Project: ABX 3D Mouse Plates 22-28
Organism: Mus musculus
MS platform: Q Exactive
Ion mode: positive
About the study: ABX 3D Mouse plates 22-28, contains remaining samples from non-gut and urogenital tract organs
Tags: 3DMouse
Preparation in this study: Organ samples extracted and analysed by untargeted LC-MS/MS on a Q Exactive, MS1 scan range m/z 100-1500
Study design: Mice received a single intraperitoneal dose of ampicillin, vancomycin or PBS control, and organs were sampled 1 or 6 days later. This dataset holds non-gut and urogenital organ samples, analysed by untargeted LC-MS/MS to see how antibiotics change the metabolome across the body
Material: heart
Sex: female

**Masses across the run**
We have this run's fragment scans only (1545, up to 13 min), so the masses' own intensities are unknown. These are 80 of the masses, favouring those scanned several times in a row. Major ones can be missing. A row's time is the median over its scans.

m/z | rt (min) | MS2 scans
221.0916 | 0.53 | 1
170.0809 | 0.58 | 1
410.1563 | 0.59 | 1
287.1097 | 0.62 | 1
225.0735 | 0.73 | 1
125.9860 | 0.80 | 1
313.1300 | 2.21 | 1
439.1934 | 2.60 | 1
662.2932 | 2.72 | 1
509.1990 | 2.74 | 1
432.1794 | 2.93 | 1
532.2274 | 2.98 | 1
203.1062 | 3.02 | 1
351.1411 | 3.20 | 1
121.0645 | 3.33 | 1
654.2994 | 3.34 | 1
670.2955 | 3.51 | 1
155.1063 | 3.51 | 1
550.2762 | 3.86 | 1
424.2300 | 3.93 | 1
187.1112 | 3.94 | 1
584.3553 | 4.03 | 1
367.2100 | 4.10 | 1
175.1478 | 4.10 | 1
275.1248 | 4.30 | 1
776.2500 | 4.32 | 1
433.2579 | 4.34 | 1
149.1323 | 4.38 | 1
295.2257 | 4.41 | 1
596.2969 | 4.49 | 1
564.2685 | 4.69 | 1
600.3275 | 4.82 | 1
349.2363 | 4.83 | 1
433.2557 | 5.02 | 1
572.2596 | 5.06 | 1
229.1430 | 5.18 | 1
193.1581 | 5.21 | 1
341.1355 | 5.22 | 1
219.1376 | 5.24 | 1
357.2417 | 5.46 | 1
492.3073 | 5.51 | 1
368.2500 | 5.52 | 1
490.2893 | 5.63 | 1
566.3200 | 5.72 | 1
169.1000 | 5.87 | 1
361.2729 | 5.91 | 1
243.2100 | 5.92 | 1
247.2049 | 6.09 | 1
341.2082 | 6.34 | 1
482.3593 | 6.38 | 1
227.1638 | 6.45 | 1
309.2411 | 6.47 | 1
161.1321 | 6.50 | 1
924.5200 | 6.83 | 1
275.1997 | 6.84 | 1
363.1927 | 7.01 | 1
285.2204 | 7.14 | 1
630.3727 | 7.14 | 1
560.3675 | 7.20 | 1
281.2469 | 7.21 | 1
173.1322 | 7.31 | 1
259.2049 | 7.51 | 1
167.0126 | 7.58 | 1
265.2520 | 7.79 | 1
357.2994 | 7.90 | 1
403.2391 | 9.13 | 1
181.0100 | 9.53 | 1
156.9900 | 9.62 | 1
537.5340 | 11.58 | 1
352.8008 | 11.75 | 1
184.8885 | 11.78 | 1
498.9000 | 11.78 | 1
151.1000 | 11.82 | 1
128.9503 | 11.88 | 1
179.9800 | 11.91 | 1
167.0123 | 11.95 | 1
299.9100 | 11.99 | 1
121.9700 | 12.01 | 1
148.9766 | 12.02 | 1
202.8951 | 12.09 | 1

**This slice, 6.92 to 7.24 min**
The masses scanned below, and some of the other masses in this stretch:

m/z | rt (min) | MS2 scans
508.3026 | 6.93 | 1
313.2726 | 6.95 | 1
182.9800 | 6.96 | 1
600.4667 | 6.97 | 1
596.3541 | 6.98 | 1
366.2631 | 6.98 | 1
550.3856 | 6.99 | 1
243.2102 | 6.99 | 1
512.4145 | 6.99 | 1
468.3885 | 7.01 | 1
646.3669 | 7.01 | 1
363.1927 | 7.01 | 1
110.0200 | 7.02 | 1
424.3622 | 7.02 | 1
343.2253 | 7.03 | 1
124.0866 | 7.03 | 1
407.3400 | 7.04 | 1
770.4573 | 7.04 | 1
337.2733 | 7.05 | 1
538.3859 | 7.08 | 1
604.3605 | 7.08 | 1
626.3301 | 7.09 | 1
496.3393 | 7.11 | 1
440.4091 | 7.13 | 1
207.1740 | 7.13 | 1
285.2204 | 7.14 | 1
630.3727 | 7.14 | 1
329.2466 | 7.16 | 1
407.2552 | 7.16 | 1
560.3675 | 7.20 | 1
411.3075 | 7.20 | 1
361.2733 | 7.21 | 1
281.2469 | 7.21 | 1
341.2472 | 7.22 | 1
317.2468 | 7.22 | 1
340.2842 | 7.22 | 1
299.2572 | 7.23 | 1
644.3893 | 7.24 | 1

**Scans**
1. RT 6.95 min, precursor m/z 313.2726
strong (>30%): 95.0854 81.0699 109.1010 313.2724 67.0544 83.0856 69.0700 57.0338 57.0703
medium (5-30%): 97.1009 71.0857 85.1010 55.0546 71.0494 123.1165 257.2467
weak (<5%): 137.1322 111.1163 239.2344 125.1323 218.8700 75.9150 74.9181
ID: Ion formula C19H37O3+; adduct and structure open. (p = 1.00). Likely class: Glycerolipids. Possibly formed in the source.
Fragment ions: 55.0546 C4H7+ | 57.0338 C3H5O+ | 57.0703 C4H9+ | 67.0544 C5H7+ | 69.0700 C5H9+ | 71.0494 C4H7O+ | 71.0857 C5H11+ | 81.0699 C6H9+ | 83.0856 C6H11+ | 85.1010 C6H13+ | 95.0854 C7H11+ | 97.1009 C7H13+ | 109.1010 C8H13+ | 123.1165 C9H15+ | 257.2467 C16H33O2+ (C3H4O lost) | 313.2724 precursor

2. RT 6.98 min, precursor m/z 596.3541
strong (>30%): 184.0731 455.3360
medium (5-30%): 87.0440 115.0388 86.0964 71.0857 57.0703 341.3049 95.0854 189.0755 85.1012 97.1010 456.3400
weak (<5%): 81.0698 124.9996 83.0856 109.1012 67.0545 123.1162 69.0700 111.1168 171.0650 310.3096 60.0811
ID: Ion formula C28H55NO10P+; adduct and structure open. (p = 1.00). Likely class: Glycerophospholipids.
Fragment ions: 57.0703 C4H9+ | 71.0857 C5H11+ | 81.0698 C6H9+ | 85.1012 C6H13+ | 86.0964 C5H12N+ | 87.0440 C4H7O2+ | 95.0854 C7H11+ | 97.1010 C7H13+ | 115.0388 C5H7O3+ | 124.9996 C2H6O4P+ | 184.0731 C5H15NO4P+ | 189.0755 C8H13O5+ | 341.3049 C21H41O3+ | 455.3360 C26H47O6+

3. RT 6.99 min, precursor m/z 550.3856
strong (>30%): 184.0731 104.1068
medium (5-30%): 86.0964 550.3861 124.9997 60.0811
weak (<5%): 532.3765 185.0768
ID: [M+H]+ of LPC 20:1, C28H56NO7P (rule-based lipid annotation).
Fragment ions: 60.0811 C3H10N+ | 86.0964 C5H12N+ | 104.1068 C5H14NO+ | 124.9997 C2H6O4P+ | 184.0731 C5H15NO4P+ | 550.3861 precursor

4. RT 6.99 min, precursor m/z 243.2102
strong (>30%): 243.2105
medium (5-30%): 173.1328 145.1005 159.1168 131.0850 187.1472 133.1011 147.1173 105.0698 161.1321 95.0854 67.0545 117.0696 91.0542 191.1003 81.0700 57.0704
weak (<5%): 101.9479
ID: Ion formula C18H27+; adduct and structure open. (p = 1.00).
Fragment ions: 57.0704 C4H9+ | 67.0545 C5H7+ | 81.0700 C6H9+ | 91.0542 C7H7+ | 95.0854 C7H11+ | 105.0698 C8H9+ | 117.0696 C9H9+ | 131.0850 C10H11+ | 133.1011 C10H13+ | 145.1005 C11H13+ (C7H14 lost) | 147.1173 C11H15+ (C7H12 lost) | 159.1168 C12H15+ (C6H12 lost) | 161.1321 C12H17+ (C6H10 lost) | 173.1328 C13H17+ (C5H10 lost) | 187.1472 C14H19+ (C4H8 lost) | 243.2105 precursor

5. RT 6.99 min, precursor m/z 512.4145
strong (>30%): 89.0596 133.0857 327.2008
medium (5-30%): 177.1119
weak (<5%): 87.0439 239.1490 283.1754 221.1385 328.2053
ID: Ion C26H58NO8+, likely [M+NH4]+ of C26H54O8; structure open. (p = 0.96). Likely class: Organooxygen compounds.
Fragment ions: 89.0596 C4H9O2+ | 133.0857 C6H13O3+ | 177.1119 C8H17O4+ | 327.2008 C14H31O8+

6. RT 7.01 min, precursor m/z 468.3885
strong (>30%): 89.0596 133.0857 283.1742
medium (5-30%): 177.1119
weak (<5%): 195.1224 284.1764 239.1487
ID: Ion C24H54NO7+, likely [M+NH4]+ of C24H50O7; structure open. (p = 0.90). Likely class: Organooxygen compounds.
Fragment ions: 195.1224 C8H19O5+ | 283.1742 C12H27O7+
Candidates for C24H50O7 [M+NH4]+, with the chance of each: Hexaethylene glycol monododecyl ether, CCCCCCCCCCCCOCCOCCOCCOCCOCCOCCO (15%) | CCCCCCCCCCC(C)OCCOCCOCCOCCOCCOCCO (in silico) (5%) | CCCCCCCC(CCCC)OCCOCCOCCOCCOCCOCCO (4%) | other (76%)

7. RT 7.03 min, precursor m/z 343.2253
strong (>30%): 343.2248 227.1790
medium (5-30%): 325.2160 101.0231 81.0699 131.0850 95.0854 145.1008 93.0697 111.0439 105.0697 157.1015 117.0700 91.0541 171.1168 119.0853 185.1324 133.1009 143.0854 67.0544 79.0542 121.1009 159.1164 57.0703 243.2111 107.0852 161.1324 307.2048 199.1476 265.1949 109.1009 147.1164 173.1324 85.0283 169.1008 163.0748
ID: Ion formula C22H31O3+; adduct and structure open. Possibly formed in the source. (p = 1.00).
Fragment ions: 57.0703 C4H9+ | 67.0544 C5H7+ | 79.0542 C6H7+ | 81.0699 C6H9+ | 85.0283 C4H5O2+ | 91.0541 C7H7+ | 93.0697 C7H9+ | 95.0854 C7H11+ | 101.0231 C4H5O3+ | 105.0697 C8H9+ | 107.0852 C8H11+ | 109.1009 C8H13+ | 111.0439 C6H7O2+ | 117.0700 C9H9+ | 119.0853 C9H11+ | 121.1009 C9H13+ | 131.0850 C10H11+ | 133.1009 C10H13+ | 143.0854 C11H11+ | 145.1008 C11H13+ | 147.1164 C11H15+ | 157.1015 C12H13+ | 159.1164 C12H15+ | 161.1324 C12H17+ | 163.0748 C10H11O2+ | 169.1008 C13H13+ | 171.1168 C13H15+ | 173.1324 C13H17+ | 185.1324 C14H17+ | 199.1476 C15H19+ | 227.1790 C17H23+ | 243.2111 C18H27+ | 265.1949 C20H25+ (C2H6O3 lost) | 307.2048 C22H27O+ (2 H2O lost) | 325.2160 C22H29O2+ (H2O lost) | 343.2248 precursor

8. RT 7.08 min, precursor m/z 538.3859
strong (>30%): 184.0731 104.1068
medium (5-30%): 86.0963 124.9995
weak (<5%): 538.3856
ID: Lipid: LPC 19:0 (C27H56NO7P, [M+H]+).
Fragment ions: 86.0963 C5H12N+ | 104.1068 C5H14NO+ | 124.9995 C2H6O4P+ | 184.0731 C5H15NO4P+ | 538.3856 precursor

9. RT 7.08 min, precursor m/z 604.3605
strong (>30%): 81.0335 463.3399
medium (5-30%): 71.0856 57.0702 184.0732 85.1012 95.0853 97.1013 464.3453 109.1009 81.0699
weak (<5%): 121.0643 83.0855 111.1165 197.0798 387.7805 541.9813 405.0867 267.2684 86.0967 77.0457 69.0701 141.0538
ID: Ion formula C30H55NO9P+; adduct and structure open. (p = 0.94). Likely class: Glycerophospholipids.
Fragment ions: 57.0702 C4H9+ | 71.0856 C5H11+ | 81.0335 C5H5O+ | 81.0699 C6H9+ | 83.0855 C6H11+ | 85.1012 C6H13+ | 95.0853 C7H11+ | 97.1013 C7H13+ | 109.1009 C8H13+ | 121.0643 C8H9O+ | 184.0732 C5H15NO4P+ | 463.3399 C28H47O5+

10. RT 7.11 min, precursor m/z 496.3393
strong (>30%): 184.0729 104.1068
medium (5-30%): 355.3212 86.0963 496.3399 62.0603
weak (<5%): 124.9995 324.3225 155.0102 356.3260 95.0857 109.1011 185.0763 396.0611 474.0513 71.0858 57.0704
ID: Ion formula C24H51NO7P+; adduct and structure open. (p = 1.00). Likely class: Glycerophospholipids.
Fragment ions: 62.0603 C2H8NO+ | 86.0963 C5H12N+ | 104.1068 C5H14NO+ | 184.0729 C5H15NO4P+ | 355.3212 C22H43O3+ | 496.3399 precursor

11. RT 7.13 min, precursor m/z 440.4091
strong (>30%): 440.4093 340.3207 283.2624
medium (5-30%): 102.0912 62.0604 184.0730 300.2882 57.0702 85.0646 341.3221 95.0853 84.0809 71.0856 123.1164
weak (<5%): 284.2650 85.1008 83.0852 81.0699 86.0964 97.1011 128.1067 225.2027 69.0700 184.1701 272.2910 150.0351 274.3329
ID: Ion C27H54NO3+, likely [M+H]+ of C27H53NO3; structure open. (p = 0.96). Likely class: Fatty Acyls.
Fragment ions: 57.0702 C4H9+ | 62.0604 C2H8NO+ | 71.0856 C5H11+ | 83.0852 C6H11+ | 84.0809 C5H10N+ | 85.0646 C5H9O+ | 85.1008 C6H13+ | 95.0853 C7H11+ | 102.0912 C5H12NO+ | 123.1164 C9H15+ | 283.2624 C18H35O2+ | 300.2882 C18H38NO2+ | 340.3207 C21H42NO2+ | 440.4093 precursor
Candidates for C27H53NO3 [M+H]+, with the chance of each: CCCCCCCCCCCCCCCC(=O)OCCN1C(C)(C)CC(O)CC1(C)C (in silico) (20%) | other (80%)

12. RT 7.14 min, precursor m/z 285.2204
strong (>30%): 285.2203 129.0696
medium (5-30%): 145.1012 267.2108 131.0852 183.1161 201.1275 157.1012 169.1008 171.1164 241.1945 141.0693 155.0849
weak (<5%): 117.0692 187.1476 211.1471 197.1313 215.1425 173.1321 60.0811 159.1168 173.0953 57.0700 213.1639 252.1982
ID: Ion formula C20H29O+; adduct and structure open. (p = 1.00).
Fragment ions: 57.0700 C4H9+ | 117.0692 C9H9+ | 129.0696 C10H9+ | 131.0852 C10H11+ | 141.0693 C11H9+ | 145.1012 C11H13+ | 155.0849 C12H11+ | 157.1012 C12H13+ | 159.1168 C12H15+ | 169.1008 C13H13+ | 171.1164 C13H15+ | 173.0953 C12H13O+ | 173.1321 C13H17+ | 183.1161 C14H15+ | 187.1476 C14H19+ (C6H10O lost) | 197.1313 C15H17+ (C5H12O lost) | 201.1275 C14H17O+ (C6H12 lost) | 211.1471 C16H19+ (C4H10O lost) | 213.1639 C16H21+ (C4H8O lost) | 215.1425 C15H19O+ (C5H10 lost) | 241.1945 C18H25+ (C2H4O lost) | 267.2108 C20H27+ (H2O lost) | 285.2203 precursor

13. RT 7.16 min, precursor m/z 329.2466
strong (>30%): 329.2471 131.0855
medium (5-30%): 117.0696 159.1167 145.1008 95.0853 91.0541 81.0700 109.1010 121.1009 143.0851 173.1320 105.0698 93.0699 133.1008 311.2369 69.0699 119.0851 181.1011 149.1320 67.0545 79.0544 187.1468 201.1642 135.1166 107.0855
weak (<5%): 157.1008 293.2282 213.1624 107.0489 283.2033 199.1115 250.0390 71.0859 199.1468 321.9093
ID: Ion formula C22H33O2+; adduct and structure open. (p = 1.00).
Fragment ions: 67.0545 C5H7+ | 69.0699 C5H9+ | 71.0859 C5H11+ | 79.0544 C6H7+ | 81.0700 C6H9+ | 91.0541 C7H7+ | 93.0699 C7H9+ | 95.0853 C7H11+ | 105.0698 C8H9+ | 107.0489 C7H7O+ | 107.0855 C8H11+ | 109.1010 C8H13+ | 117.0696 C9H9+ | 119.0851 C9H11+ | 121.1009 C9H13+ | 131.0855 C10H11+ | 133.1008 C10H13+ | 135.1166 C10H15+ | 143.0851 C11H11+ | 145.1008 C11H13+ | 149.1320 C11H17+ | 157.1008 C12H13+ | 159.1167 C12H15+ | 173.1320 C13H17+ | 199.1115 C14H15O+ | 201.1642 C15H21+ | 311.2369 C22H31O+ (H2O lost) | 329.2471 precursor

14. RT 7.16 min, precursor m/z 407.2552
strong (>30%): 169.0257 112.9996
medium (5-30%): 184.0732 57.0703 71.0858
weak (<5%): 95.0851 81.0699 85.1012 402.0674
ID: Ion C20H40O6P+, likely [M+H]+ of C20H39O6P; structure open. (p = 0.81). Likely class: Glycerophospholipids.
Fragment ions: 57.0703 C4H9+ | 71.0858 C5H11+ | 112.9996 CH6O4P+ | 169.0257 C4H10O5P+
Candidates, with the chance of each: CCCCCCCCCCCCCCCC(=O)OCC1COP(=O)(OC)O1 as [M+H]+ (in silico) (16%) | CCCCCCCCCCCCCCCC(=O)OCC(O)COP(=O)(O)OC as [M+H-H2O]+ (9%) | other (75%)

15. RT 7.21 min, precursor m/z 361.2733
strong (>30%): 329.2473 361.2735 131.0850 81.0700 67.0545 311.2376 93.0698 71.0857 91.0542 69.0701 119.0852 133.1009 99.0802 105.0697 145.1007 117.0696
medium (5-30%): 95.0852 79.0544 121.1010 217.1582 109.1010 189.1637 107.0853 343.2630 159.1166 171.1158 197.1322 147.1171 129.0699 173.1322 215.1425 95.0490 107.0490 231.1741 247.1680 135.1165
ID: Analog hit: Butaprost | CCCC1(C(O)CC=CC2C(O)CC(=O)C2CCCCCCC(=O)OC)CCC1 | [M+H-2H2O]+ | delta -12.0000 | -C. Ion formula C23H37O3+. The link is tentative.
Fragment ions: 67.0545 C5H7+ | 69.0701 C5H9+ | 79.0544 C6H7+ | 81.0700 C6H9+ | 91.0542 C7H7+ | 93.0698 C7H9+ | 95.0490 C6H7O+ | 95.0852 C7H11+ | 105.0697 C8H9+ | 107.0490 C7H7O+ | 107.0853 C8H11+ | 109.1010 C8H13+ | 117.0696 C9H9+ | 119.0852 C9H11+ | 121.1010 C9H13+ | 129.0699 C10H9+ | 131.0850 C10H11+ | 133.1009 C10H13+ | 135.1165 C10H15+ | 145.1007 C11H13+ | 147.1171 C11H15+ | 159.1166 C12H15+ | 171.1158 C13H15+ | 173.1322 C13H17+ | 217.1582 C15H21O+ | 231.1741 C16H23O+ | 311.2376 C22H31O+ | 329.2473 C22H33O2+ (CH4O lost) | 343.2630 C23H35O2+ (H2O lost) | 361.2735 precursor

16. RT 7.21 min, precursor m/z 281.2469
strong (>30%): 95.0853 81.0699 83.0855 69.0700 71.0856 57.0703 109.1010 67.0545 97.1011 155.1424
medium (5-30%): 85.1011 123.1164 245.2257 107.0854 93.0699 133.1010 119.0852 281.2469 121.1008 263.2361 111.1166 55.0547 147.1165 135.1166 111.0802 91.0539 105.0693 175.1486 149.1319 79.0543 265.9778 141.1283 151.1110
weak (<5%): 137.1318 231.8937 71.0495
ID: Ion formula C18H33O2+; adduct and structure open. (p = 1.00). Likely class: Fatty Acyls.
Fragment ions: 55.0547 C4H7+ | 57.0703 C4H9+ | 67.0545 C5H7+ | 69.0700 C5H9+ | 71.0495 C4H7O+ | 71.0856 C5H11+ | 79.0543 C6H7+ | 81.0699 C6H9+ | 83.0855 C6H11+ | 85.1011 C6H13+ | 91.0539 C7H7+ | 93.0699 C7H9+ | 95.0853 C7H11+ | 97.1011 C7H13+ | 105.0693 C8H9+ | 107.0854 C8H11+ | 109.1010 C8H13+ | 111.0802 C7H11O+ | 111.1166 C8H15+ | 119.0852 C9H11+ | 121.1008 C9H13+ | 123.1164 C9H15+ | 133.1010 C10H13+ | 135.1166 C10H15+ | 137.1318 C10H17+ | 147.1165 C11H15+ | 149.1319 C11H17+ | 151.1110 C10H15O+ | 155.1424 C10H19O+ | 245.2257 C18H29+ (2 H2O lost) | 263.2361 C18H31O+ (H2O lost) | 281.2469 precursor

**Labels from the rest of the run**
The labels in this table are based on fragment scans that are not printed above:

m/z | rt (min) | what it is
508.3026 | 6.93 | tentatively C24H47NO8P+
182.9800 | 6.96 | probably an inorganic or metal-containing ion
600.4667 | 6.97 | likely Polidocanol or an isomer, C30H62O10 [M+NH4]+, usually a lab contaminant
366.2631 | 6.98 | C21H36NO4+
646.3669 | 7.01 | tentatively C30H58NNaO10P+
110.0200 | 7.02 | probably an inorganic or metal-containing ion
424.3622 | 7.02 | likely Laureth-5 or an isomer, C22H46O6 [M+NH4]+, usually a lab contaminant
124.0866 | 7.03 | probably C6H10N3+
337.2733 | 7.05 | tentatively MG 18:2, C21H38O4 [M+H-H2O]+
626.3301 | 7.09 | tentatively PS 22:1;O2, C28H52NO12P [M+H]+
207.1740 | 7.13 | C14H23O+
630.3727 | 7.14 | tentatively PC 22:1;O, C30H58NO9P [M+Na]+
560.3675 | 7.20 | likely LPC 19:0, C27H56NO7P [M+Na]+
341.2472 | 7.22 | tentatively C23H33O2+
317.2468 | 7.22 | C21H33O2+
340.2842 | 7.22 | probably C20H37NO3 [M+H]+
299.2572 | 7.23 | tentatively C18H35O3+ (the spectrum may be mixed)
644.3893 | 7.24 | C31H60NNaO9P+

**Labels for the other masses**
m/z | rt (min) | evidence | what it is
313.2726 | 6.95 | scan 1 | C19H37O3+
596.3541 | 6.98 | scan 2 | C28H55NO10P+
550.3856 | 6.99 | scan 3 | LPC 20:1, C28H56NO7P [M+H]+
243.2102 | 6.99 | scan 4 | C18H27+
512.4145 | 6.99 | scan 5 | probably C26H54O8 [M+NH4]+, in a PEG-type series, so probably a contaminant
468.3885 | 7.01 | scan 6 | probably C24H50O7 [M+NH4]+, in a PEG-type series, so probably a contaminant
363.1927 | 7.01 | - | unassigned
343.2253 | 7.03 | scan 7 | C22H31O3+
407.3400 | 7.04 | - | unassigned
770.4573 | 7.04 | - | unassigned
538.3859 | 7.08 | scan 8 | LPC 19:0, C27H56NO7P [M+H]+
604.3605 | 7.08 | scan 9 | C30H55NO9P+
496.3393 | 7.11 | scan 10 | C24H51NO7P+
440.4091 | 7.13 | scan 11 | probably C27H53NO3 [M+H]+
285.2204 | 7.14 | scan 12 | C20H29O+
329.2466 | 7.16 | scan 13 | C22H33O2+
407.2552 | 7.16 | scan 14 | probably C20H39O6P [M+H]+
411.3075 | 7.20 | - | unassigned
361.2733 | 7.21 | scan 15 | C23H37O3+
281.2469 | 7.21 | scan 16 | C18H33O2+